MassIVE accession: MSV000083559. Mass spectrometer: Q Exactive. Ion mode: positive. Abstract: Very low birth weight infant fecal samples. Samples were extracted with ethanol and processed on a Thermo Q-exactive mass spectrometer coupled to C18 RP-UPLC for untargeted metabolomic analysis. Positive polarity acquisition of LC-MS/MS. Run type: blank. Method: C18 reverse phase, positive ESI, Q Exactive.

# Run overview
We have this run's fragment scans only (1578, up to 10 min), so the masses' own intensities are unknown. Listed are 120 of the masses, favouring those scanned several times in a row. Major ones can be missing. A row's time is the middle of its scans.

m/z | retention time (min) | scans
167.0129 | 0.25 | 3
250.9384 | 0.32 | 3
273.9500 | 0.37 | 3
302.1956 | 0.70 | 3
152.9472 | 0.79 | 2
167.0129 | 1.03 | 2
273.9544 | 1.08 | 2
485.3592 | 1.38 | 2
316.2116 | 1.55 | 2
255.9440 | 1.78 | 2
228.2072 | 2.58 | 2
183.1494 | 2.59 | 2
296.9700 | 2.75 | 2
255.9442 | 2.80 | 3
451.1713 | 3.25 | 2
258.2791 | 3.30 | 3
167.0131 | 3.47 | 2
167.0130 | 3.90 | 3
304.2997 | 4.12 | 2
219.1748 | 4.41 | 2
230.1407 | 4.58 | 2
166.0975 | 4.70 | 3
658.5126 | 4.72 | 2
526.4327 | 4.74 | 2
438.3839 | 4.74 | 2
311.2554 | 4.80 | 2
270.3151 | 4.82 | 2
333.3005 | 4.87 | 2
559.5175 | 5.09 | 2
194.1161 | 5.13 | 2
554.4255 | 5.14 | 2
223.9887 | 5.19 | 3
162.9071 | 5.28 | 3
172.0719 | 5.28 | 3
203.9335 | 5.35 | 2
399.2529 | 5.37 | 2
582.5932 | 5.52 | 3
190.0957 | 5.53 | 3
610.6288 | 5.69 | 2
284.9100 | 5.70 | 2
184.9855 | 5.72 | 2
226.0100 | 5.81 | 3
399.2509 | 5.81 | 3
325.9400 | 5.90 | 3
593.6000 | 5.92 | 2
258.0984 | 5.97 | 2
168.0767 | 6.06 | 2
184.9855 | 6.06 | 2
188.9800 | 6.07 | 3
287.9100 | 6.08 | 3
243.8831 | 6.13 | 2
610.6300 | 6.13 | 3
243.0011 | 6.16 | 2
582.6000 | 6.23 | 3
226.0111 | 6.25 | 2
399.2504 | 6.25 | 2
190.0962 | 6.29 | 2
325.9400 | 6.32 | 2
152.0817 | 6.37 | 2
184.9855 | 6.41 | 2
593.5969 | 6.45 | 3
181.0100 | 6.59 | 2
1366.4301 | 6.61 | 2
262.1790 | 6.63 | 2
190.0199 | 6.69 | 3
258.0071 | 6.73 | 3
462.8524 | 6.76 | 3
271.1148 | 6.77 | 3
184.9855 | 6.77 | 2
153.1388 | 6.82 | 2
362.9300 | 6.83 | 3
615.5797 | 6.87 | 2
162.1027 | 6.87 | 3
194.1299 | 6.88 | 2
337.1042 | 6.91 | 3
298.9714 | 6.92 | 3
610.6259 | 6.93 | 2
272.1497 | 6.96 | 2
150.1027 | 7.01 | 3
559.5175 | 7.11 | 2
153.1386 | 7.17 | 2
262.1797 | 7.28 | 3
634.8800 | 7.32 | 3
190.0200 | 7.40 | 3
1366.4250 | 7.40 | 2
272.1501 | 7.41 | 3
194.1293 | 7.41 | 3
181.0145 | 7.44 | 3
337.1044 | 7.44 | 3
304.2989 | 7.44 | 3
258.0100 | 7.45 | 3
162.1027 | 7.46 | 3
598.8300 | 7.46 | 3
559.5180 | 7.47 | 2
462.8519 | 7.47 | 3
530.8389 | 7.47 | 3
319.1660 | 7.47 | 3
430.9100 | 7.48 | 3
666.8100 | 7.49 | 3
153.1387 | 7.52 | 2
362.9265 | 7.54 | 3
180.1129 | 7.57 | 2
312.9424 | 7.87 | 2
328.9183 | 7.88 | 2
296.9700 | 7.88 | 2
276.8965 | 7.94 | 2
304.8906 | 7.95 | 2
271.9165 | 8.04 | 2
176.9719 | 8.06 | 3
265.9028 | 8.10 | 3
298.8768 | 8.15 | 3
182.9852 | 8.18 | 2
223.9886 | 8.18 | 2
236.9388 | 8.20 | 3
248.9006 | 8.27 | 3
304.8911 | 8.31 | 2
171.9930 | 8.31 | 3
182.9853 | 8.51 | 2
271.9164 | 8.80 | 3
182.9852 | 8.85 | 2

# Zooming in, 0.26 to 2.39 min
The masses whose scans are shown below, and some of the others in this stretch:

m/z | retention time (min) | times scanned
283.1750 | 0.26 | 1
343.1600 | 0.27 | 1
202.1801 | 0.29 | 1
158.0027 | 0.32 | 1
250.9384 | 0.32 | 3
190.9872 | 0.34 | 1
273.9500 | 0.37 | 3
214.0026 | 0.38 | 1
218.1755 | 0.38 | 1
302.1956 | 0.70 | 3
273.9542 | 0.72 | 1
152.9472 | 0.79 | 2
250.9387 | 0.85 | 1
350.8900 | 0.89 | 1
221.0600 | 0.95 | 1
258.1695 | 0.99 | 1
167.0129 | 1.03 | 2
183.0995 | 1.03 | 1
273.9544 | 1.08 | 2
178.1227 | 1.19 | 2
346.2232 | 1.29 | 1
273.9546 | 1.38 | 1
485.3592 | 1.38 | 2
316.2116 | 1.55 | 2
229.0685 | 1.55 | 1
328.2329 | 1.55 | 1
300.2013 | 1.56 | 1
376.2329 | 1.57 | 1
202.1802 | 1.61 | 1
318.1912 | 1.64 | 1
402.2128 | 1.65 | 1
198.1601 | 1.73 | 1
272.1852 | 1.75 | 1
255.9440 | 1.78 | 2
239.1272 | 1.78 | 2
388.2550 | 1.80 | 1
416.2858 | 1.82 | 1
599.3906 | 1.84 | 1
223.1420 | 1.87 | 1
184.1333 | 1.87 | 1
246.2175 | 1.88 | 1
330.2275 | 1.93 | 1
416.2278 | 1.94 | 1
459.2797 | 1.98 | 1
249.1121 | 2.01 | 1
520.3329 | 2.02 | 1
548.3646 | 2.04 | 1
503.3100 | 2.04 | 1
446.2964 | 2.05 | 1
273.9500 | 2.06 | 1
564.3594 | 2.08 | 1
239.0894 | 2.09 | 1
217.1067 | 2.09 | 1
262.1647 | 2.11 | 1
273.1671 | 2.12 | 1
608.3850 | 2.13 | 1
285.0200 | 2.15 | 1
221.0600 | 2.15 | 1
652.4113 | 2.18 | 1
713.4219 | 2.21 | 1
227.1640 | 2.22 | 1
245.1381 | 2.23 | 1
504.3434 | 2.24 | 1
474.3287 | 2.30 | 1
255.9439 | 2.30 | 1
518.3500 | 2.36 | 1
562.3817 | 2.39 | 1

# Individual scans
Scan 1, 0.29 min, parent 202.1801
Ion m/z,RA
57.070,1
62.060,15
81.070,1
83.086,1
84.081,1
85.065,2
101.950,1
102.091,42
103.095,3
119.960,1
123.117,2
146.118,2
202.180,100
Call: Putatively 4-Hydroxy-1-(2-hydroxyethyl)-2,2,6,6-tetramethylpiperidine (C11H23NO2, [M+H]+): CC1(C)CC(O)CC(C)(C)N1CCO.
Peak assignments: 62.060 C2H8NO+; 81.070 C6H9+; 83.086 C6H11+; 84.081 C5H10N+ tetrahydropyridinium (piperidine type); 85.065 C5H9O+; 102.091 C5H12NO+; 123.117 C9H15+; 146.118 C7H16NO2+ (C4H8 lost); 202.180 C11H24NO2+ precursor

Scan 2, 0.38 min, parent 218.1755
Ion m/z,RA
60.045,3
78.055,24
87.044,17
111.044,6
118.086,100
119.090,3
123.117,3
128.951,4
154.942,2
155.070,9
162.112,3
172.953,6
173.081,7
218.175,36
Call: Likely formula C11H23NO3 ([M+H]+, ion C11H24NO3+). (p = 0.98).
Chance of each structure for C11H23NO3 [M+H]+: CC1(C)CC(O)CC(C)(C)N1CC(O)O (in silico) 0.15; 1-(2-hydroxyethoxy)-2,2,6,6-tetramethylpiperidin-4-ol, CC1(C)CC(O)CC(C)(C)N1OCCO 0.04; 1-(2-hydroperoxyethyl)-2,2,6,6-tetramethylpiperidin-4-ol, CC1(C)CC(O)CC(C)(C)N1CCOO 0.03; none of these 0.78
Peak assignments: 78.055 C2H8NO2+; 87.044 C4H7O2+; 111.044 C6H7O2+; 118.086 C5H12NO2+; 218.175 C11H24NO3+ precursor

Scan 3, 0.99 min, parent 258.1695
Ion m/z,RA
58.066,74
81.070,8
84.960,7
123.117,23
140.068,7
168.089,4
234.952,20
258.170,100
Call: Likely formula C13H23NO4 ([M+H]+, ion C13H24NO4+). (p = 0.96).
Chance of each structure for C13H23NO4 [M+H]+: 4-oxo-4-(2,2,6,6-tetramethylpiperidin-4-yl)oxybutanoic acid, CC1(C)CC(OC(=O)CCC(=O)O)CC(C)(C)N1 0.39; COC(=O)CC(=O)OC1CC(C)(C)NC(C)(C)C1 0.07; none of these 0.54
Peak assignments: 58.066 C3H8N+; 81.070 C6H9+; 123.117 C9H15+; 258.170 C13H24NO4+ precursor

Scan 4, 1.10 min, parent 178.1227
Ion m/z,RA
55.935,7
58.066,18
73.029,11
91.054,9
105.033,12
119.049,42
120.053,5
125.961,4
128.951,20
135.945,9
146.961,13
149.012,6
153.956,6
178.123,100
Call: The ion is C11H16NO+. Possibly formed in the source. (p = 1.00).
Peak assignments: 58.066 C3H8N+; 91.054 C7H7+ (C4H9NO lost); 105.033 C7H5O+ (C4H11N lost); 119.049 C8H7O+ (C3H9N lost); 178.123 C11H16NO+ precursor

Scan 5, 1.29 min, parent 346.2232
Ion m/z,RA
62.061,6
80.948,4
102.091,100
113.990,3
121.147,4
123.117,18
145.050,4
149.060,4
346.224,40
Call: Likely formula C17H31NO6 ([M+H]+, ion C17H32NO6+). (p = 0.97).
Chance of each structure for C17H31NO6 [M+H]+: CC1(C)CC(OC(=O)CCC(=O)OCCO)CC(C)(C)N1CCO (in silico) 0.16; CC1(C)CC(OCCOC(=O)CCC(=O)O)CC(C)(C)N1CCO (in silico) 0.05; none of these 0.79
Peak assignments: 62.061 C2H8NO+; 102.091 C5H12NO+; 123.117 C9H15+; 145.050 C6H9O4+; 149.060 C9H9O2+; 346.224 C17H32NO6+ precursor

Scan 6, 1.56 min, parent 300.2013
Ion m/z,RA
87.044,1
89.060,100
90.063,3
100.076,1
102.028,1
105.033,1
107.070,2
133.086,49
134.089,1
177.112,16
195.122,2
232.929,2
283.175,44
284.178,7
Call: C12H26O7, seen as [M+NH4]+; assigned to Hexaethylene glycol, OCCOCCOCCOCCOCCOCCO. (p = 0.94). Likely class: Organooxygen compounds.
Chance of each structure for C12H26O7 [M+NH4]+: Hexaethylene glycol, OCCOCCOCCOCCOCCOCCO 0.94; none of these 0.06
Peak assignments: 89.060 C4H9O2+; 133.086 C6H13O3+; 283.175 C12H27O7+ (NH3 lost)

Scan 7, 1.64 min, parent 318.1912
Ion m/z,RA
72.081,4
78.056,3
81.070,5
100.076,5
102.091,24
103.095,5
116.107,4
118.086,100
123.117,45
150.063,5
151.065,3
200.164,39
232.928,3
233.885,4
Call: The ion is C15H28NO6+. (p = 0.98).
Peak assignments: 81.070 C6H9+; 100.076 C5H10NO+; 102.091 C5H12NO+; 118.086 C5H12NO2+; 123.117 C9H15+; 200.164 C11H22NO2+

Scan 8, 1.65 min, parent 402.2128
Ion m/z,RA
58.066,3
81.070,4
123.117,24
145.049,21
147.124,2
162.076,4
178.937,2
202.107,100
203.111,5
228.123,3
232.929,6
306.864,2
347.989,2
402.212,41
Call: Likely formula C19H31NO8 ([M+H]+, ion C19H32NO8+). (p = 0.98). Likely class: Carboxylic acids and derivatives.
Chance of each structure for C19H31NO8 [M+H]+: CC1(C)CC(OC(=O)CCC(=O)O)CC(C)(C)N1CCOC(=O)CCC(=O)O (in silico) 0.22; none of these 0.78
Peak assignments: 123.117 C9H15+; 145.049 C6H9O4+; 162.076 C6H12NO4+; 202.107 C9H16NO4+; 402.212 C19H32NO8+ precursor

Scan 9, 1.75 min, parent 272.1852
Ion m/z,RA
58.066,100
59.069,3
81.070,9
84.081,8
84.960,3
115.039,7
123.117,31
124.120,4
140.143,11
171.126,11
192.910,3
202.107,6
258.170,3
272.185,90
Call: Likely formula C14H25NO4 ([M+H]+, ion C14H26NO4+). (p = 0.96). Likely class: Fatty Acyls.
Chance of each structure for C14H25NO4 [M+H]+: COC(=O)CCC(=O)OC1CC(C)(C)NC(C)(C)C1 0.25; CC1(C)CC(OC(=O)CCCC(=O)O)CC(C)(C)N1 0.23; CC(CC(=O)OC1CC(C)(C)NC(C)(C)C1)C(=O)O 0.04; none of these 0.48
Peak assignments: 58.066 C3H8N+; 81.070 C6H9+; 84.081 C5H10N+; 115.039 C5H7O3+; 123.117 C9H15+; 140.143 C9H18N+; 202.107 C9H16NO4+ (C5H10 lost); 272.185 C14H26NO4+ precursor

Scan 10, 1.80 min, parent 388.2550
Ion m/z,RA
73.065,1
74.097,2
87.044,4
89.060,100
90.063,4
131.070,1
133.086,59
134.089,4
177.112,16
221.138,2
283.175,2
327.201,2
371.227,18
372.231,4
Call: C16H34O9, seen as [M+NH4]+; assigned to Octaethylene glycol, OCCOCCOCCOCCOCCOCCOCCOCCO. (p = 0.90). Likely class: Organooxygen compounds.
Chance of each structure for C16H34O9 [M+NH4]+: Octaethylene glycol, OCCOCCOCCOCCOCCOCCOCCOCCO 0.90; none of these 0.10
Peak assignments: 89.060 C4H9O2+; 133.086 C6H13O3+; 177.112 C8H17O4+; 371.227 C16H35O9+ (NH3 lost)

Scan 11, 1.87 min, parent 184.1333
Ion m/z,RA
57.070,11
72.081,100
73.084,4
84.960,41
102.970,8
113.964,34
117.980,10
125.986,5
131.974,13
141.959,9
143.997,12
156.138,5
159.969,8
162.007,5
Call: The ion is C10H18NO2+. (p = 0.99). Likely class: Carboxylic acids and derivatives.
Peak assignments: 57.070 C4H9+; 72.081 C4H10N+; 156.138 C9H18NO+ (CO lost)

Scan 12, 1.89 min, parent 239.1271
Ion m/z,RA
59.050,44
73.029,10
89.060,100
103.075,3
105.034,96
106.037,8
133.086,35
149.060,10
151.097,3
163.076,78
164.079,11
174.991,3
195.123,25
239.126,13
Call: Likely formula C13H18O4 ([M+H]+, ion C13H19O4+). (p = 0.94).
Chance of each structure for C13H18O4 [M+H]+: 2-[2-(2-methoxyethoxy)ethoxy]-1-phenylethanone, COCCOCCOCC(=O)c1ccccc1 0.14; 1-(2-hydroxypropoxy)propan-2-yl benzoate, CC(O)COCC(C)OC(=O)c1ccccc1 0.09; none of these 0.77
Peak assignments: 59.050 C3H7O+; 73.029 C3H5O2+; 89.060 C4H9O2+; 105.034 C7H5O+; 133.086 C6H13O3+; 149.060 C9H9O2+ (C4H10O2 lost); 163.076 C10H11O2+ (C3H8O2 lost); 239.126 C13H19O4+ precursor

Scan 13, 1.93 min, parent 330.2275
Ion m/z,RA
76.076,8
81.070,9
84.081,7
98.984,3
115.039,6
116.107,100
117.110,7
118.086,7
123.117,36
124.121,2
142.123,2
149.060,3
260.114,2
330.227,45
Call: Likely formula C17H31NO5 ([M+H]+, ion C17H32NO5+). (p = 0.95). Likely class: Fatty Acyls.
Chance of each structure for C17H31NO5 [M+H]+: COCCN1C(C)(C)CC(OC(=O)CCCC(=O)O)CC1(C)C (in silico) 0.09; COCCN1C(C)(C)CC(OC(=O)CCC(=O)OC)CC1(C)C (in silico) 0.06; none of these 0.85
Peak assignments: 76.076 C3H10NO+; 81.070 C6H9+; 84.081 C5H10N+; 115.039 C5H7O3+; 116.107 C6H14NO+; 118.086 C5H12NO2+; 123.117 C9H15+; 330.227 C17H32NO5+ precursor

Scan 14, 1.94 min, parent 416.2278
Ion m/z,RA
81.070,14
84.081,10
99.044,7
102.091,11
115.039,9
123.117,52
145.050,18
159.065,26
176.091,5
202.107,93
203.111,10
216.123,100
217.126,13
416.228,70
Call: Likely formula C20H33NO8 ([M+H]+, ion C20H34NO8+). (p = 0.96).
Peak assignments: 81.070 C6H9+; 84.081 C5H10N+; 99.044 C5H7O2+; 102.091 C5H12NO+; 115.039 C5H7O3+; 123.117 C9H15+; 145.050 C6H9O4+; 159.065 C7H11O4+; 176.091 C7H14NO4+; 202.107 C9H16NO4+; 216.123 C10H18NO4+; 416.228 C20H34NO8+ precursor

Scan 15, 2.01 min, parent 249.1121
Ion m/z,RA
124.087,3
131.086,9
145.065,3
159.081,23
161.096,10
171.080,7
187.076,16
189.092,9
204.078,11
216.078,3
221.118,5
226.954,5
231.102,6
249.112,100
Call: The ion is C14H17O4+. (p = 1.00).
Peak assignments: 131.086 C10H11+; 145.065 C10H9O+; 159.081 C11H11O+ (C3H6O3 lost); 161.096 C11H13O+ (C3H4O3 lost); 171.080 C12H11O+ (C2H6O3 lost); 187.076 C12H11O2+ (C2H6O2 lost); 189.092 C12H13O2+ (C2H4O2 lost); 204.078 C12H12O3+•; 216.078 C13H12O3+•; 221.118 C13H17O3+ (CO lost); 231.102 C14H15O3+ (H2O lost); 249.112 C14H17O4+ precursor

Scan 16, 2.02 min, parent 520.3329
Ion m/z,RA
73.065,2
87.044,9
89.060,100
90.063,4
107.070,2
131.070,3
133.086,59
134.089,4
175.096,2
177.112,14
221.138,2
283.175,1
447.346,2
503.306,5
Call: undecaethylene glycol, C22H46O12, [M+NH4]+, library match (level 2). SMILES OCCOCCOCCOCCOCCOCCOCCOCCOCCOCCOCCO.
Peak assignments: 73.065 C4H9O+; 87.044 C4H7O2+; 89.060 C4H9O2+; 131.070 C6H11O3+; 133.086 C6H13O3+; 175.096 C8H15O4+; 177.112 C8H17O4+; 221.138 C10H21O5+; 503.306 C22H47O12+ (NH3 lost)

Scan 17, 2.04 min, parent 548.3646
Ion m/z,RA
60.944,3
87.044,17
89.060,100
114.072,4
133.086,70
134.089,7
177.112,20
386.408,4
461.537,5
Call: Likely formula C24H50O12 ([M+NH4]+, ion C24H54NO12+). (p = 0.93). Likely class: Organooxygen compounds.
Chance of each structure for C24H50O12 [M+NH4]+: CCOCCOCCOCCOCCOCCOCCOCCOCCOCCOCCOCCO (in silico) 0.13; none of these 0.87
Peak assignments: 87.044 C4H7O2+; 89.060 C4H9O2+; 133.086 C6H13O3+; 177.112 C8H17O4+

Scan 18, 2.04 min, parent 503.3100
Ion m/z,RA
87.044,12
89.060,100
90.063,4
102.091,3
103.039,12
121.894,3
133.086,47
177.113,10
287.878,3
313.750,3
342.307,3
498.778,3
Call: Appears at about the same time as scan 16, and together they fit one molecule, C22H46O12, as [M+NH4]+ there and [M+H]+ here. Putatively undecaethylene glycol (C22H46O12, [M+H]+): OCCOCCOCCOCCOCCOCCOCCOCCOCCOCCOCCO. Class: Organic oxygen compounds / Organooxygen compounds.
Peak assignments: 87.044 C4H7O2+; 89.060 C4H9O2+; 133.086 C6H13O3+; 177.113 C8H17O4+

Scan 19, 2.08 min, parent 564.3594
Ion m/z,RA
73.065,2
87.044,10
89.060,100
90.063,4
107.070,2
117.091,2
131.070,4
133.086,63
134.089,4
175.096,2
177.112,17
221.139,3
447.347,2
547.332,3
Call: [M+NH4]+ of dodecaethylene glycol (C24H50O13); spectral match. OCCOCCOCCOCCOCCOCCOCCOCCOCCOCCOCCOCCO.
Peak assignments: 73.065 C4H9O+; 87.044 C4H7O2+; 89.060 C4H9O2+; 117.091 C6H13O2+; 131.070 C6H11O3+; 133.086 C6H13O3+; 175.096 C8H15O4+; 177.112 C8H17O4+; 221.139 C10H21O5+; 547.332 C24H51O13+ (NH3 lost)

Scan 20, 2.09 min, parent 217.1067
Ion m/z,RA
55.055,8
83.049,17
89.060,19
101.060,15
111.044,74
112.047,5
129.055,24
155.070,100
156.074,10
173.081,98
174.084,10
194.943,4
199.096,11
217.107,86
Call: The ion is C10H17O5+. (p = 0.99).
Peak assignments: 55.055 C4H7+; 83.049 C5H7O+; 89.060 C4H9O2+; 101.060 C5H9O2+; 111.044 C6H7O2+; 129.055 C6H9O3+ (C4H8O2 lost); 155.070 C8H11O3+ (C2H6O2 lost); 173.081 C8H13O4+ (C2H4O lost); 199.096 C10H15O4+ (H2O lost); 217.107 C10H17O5+ precursor

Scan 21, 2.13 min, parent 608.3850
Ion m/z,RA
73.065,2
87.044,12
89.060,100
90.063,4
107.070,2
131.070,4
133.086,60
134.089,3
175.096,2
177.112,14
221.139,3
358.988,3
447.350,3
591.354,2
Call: C26H54O14, [M+NH4]+: HO-PEG13-OH or an isomer (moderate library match). OCCOCCOCCOCCOCCOCCOCCOCCOCCOCCOCCOCCOCCO.
Peak assignments: 73.065 C4H9O+; 87.044 C4H7O2+; 89.060 C4H9O2+; 133.086 C6H13O3+; 177.112 C8H17O4+; 221.139 C10H21O5+; 591.354 C26H55O14+ (NH3 lost)

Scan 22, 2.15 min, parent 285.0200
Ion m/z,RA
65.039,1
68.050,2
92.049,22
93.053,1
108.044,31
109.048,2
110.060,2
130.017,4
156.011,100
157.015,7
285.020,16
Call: Level 2: Sulfachloropyridazine | C10H9ClN4O2S | [M+H]+ | Nc1ccc(S(=O)(=O)Nc2ccc(Cl)nn2)cc1 Could also be Sulfaclozine (Nc1ccc(S(=O)(=O)Nc2cncc(Cl)n2)cc1). Class: Benzenoids / Benzene and substituted derivatives.
Peak assignments: 65.039 C5H5+; 68.050 C4H6N+; 92.049 C6H6N+; 108.044 C6H6NO+; 110.060 C6H8NO+; 130.017 C4H5ClN3+; 156.011 C6H6NO2S+; 285.020 C10H10ClN4O2S+ precursor

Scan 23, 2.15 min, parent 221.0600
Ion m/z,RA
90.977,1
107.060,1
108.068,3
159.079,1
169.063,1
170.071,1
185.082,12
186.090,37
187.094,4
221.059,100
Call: Likely formula C10H9ClN4 ([M+H]+, ion C10H10ClN4+). (p = 0.98).
Chance of each structure for C10H9ClN4 [M+H]+: 4-N-(6-chloropyridazin-3-yl)benzene-1,4-diamine, Nc1ccc(Nc2ccc(Cl)nn2)cc1 0.25; 4-N-(5-chloropyrimidin-2-yl)benzene-1,4-diamine, Nc1ccc(Nc2ncc(Cl)cn2)cc1 0.04; Nc1ccc(Nc2nccc(Cl)n2)cc1 (in silico) 0.03; none of these 0.68
Peak assignments: 185.082 C10H9N4+ (HCl lost); 186.090 C10H10N4+•; 221.059 C10H10ClN4+ precursor

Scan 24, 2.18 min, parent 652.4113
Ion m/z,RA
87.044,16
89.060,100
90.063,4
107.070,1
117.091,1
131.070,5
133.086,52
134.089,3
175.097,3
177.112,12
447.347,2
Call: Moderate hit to HO-PEG14-OH, O(CCOCCO)CCOCCOCCOCCOCCOCCOCCOCCOCCOCCOCCOCCO; C28H58O15 as [M+NH4]+. The formula is firmer than the structure.
Peak assignments: 87.044 C4H7O2+; 89.060 C4H9O2+; 117.091 C6H13O2+; 131.070 C6H11O3+; 133.086 C6H13O3+; 175.097 C8H15O4+; 177.112 C8H17O4+

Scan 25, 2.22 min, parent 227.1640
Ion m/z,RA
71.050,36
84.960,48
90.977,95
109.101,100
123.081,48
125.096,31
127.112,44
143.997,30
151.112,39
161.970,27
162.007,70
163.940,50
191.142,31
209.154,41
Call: Likely formula C13H22O3 ([M+H]+, ion C13H23O3+). (p = 0.97).
Peak assignments: 71.050 C4H7O+; 109.101 C8H13+; 123.081 C8H11O+; 125.096 C8H13O+; 127.112 C8H15O+; 151.112 C10H15O+ (C3H8O2 lost); 191.142 C13H19O+ (2 H2O lost); 209.154 C13H21O2+ (H2O lost)

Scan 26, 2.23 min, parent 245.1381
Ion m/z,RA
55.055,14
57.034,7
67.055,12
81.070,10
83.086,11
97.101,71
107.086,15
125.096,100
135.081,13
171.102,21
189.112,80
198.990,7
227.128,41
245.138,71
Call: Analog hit: Diethyl 2-methyl-3-oxosuccinate | CCOC(=O)C(=O)C(C)C(=O)OCC | [M+H]+ | delta +42.0470 | +C3H6. Formula C12H20O5, [M+H]+. The scaffold is a hypothesis.
Peak assignments: 55.055 C4H7+; 57.034 C3H5O+; 67.055 C5H7+; 81.070 C6H9+; 83.086 C6H11+; 97.101 C7H13+; 107.086 C8H11+; 125.096 C8H13O+; 135.081 C9H11O+; 171.102 C9H15O3+ (C3H6O2 lost); 189.112 C9H17O4+ (C3H4O lost); 245.138 C12H21O5+ precursor

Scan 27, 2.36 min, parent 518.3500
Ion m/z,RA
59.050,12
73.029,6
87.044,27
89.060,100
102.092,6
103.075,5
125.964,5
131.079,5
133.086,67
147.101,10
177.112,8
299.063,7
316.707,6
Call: Likely formula C23H48O11 ([M+NH4]+, ion C23H52NO11+). (p = 0.96). Likely class: Organooxygen compounds.
Peak assignments: 59.050 C3H7O+; 73.029 C3H5O2+; 87.044 C4H7O2+; 89.060 C4H9O2+; 103.075 C5H11O2+; 133.086 C6H13O3+; 147.101 C7H15O3+; 177.112 C8H17O4+

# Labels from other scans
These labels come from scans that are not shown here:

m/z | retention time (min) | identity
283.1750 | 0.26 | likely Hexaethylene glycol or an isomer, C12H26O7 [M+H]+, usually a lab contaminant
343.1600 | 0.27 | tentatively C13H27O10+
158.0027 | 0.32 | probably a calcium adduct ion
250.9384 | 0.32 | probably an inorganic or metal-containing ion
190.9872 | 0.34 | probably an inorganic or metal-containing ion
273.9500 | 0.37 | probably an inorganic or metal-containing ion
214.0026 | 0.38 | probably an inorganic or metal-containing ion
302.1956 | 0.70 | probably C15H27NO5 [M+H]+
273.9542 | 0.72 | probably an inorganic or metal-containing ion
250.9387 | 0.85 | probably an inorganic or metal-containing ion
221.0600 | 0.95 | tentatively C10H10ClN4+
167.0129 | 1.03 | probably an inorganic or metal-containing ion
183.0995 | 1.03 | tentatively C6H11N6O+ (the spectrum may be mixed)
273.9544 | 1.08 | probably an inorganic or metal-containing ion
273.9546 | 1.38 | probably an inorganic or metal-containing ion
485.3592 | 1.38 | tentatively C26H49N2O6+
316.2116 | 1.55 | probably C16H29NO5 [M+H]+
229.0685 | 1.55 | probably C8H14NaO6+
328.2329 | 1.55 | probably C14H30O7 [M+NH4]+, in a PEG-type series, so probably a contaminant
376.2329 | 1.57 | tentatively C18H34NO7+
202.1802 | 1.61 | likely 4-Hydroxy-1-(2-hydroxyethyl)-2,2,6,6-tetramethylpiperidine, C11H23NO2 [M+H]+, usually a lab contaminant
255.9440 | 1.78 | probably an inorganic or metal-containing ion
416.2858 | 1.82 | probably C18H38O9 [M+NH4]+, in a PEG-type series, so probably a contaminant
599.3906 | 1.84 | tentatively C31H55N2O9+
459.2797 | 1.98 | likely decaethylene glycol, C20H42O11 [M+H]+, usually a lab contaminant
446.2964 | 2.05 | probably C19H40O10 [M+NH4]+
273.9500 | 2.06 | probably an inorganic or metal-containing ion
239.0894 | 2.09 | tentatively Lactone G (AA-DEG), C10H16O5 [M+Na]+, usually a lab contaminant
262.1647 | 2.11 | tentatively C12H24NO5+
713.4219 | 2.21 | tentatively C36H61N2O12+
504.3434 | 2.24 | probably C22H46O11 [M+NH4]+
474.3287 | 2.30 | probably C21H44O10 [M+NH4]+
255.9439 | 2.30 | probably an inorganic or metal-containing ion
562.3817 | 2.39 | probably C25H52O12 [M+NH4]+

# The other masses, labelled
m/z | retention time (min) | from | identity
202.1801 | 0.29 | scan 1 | putatively 4-Hydroxy-1-(2-hydroxyethyl)-2,2,6,6-tetramethylpiperidine, C11H23NO2 [M+H]+, usually a lab contaminant
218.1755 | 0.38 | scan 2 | probably C11H23NO3 [M+H]+
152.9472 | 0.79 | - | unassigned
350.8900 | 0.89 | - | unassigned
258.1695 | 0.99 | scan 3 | probably C13H23NO4 [M+H]+
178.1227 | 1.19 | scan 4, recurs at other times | C11H16NO+ (perhaps background, or a peak's tail)
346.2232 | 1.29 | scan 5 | probably C17H31NO6 [M+H]+
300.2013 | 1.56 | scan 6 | Hexaethylene glycol, C12H26O7 [M+NH4]+, usually a lab contaminant
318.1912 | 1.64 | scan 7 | C15H28NO6+
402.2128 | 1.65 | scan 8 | probably C19H31NO8 [M+H]+
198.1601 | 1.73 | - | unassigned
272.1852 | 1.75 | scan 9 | probably C14H25NO4 [M+H]+
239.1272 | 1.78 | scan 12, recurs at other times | probably C13H18O4 [M+H]+ (perhaps background, or a peak's tail)
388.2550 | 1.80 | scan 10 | Octaethylene glycol, C16H34O9 [M+NH4]+, usually a lab contaminant
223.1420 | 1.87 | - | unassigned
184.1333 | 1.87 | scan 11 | C10H18NO2+
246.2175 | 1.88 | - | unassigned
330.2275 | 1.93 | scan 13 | probably C17H31NO5 [M+H]+
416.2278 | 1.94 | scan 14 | probably C20H33NO8 [M+H]+
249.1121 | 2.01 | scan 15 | C14H17O4+
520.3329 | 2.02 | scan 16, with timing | probably [M+NH4]+ of the molecule that gives 503.3100 (putatively undecaethylene glycol), usually a lab contaminant
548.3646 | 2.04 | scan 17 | probably C24H50O12 [M+NH4]+, in a PEG-type series, so probably a contaminant
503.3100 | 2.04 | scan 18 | putatively undecaethylene glycol, C22H46O12 [M+H]+, usually a lab contaminant
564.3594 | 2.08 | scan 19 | putatively dodecaethylene glycol, C24H50O13 [M+NH4]+, usually a lab contaminant
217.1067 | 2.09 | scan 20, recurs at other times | C10H17O5+ (perhaps background, or a peak's tail)
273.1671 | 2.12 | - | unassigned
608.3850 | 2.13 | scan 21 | tentatively HO-PEG13-OH or an isomer, C26H54O14 [M+NH4]+, usually a lab contaminant
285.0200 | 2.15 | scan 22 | putatively Sulfachloropyridazine or an isomer, C10H9ClN4O2S [M+H]+, often an added standard
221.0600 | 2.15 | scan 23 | probably C10H9ClN4 [M+H]+
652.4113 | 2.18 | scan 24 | tentatively HO-PEG14-OH or an isomer, C28H58O15 [M+NH4]+, usually a lab contaminant
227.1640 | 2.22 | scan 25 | probably C13H22O3 [M+H]+
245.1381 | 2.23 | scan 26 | probably C12H20O5 [M+H]+
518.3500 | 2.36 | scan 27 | probably C23H48O11 [M+NH4]+

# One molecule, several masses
- At 2.04 min, 2 masses probably come from one molecule, putatively undecaethylene glycol (C22H46O12), usually a lab contaminant: 503.3100 [M+H]+ and 520.3329 [M+NH4]+.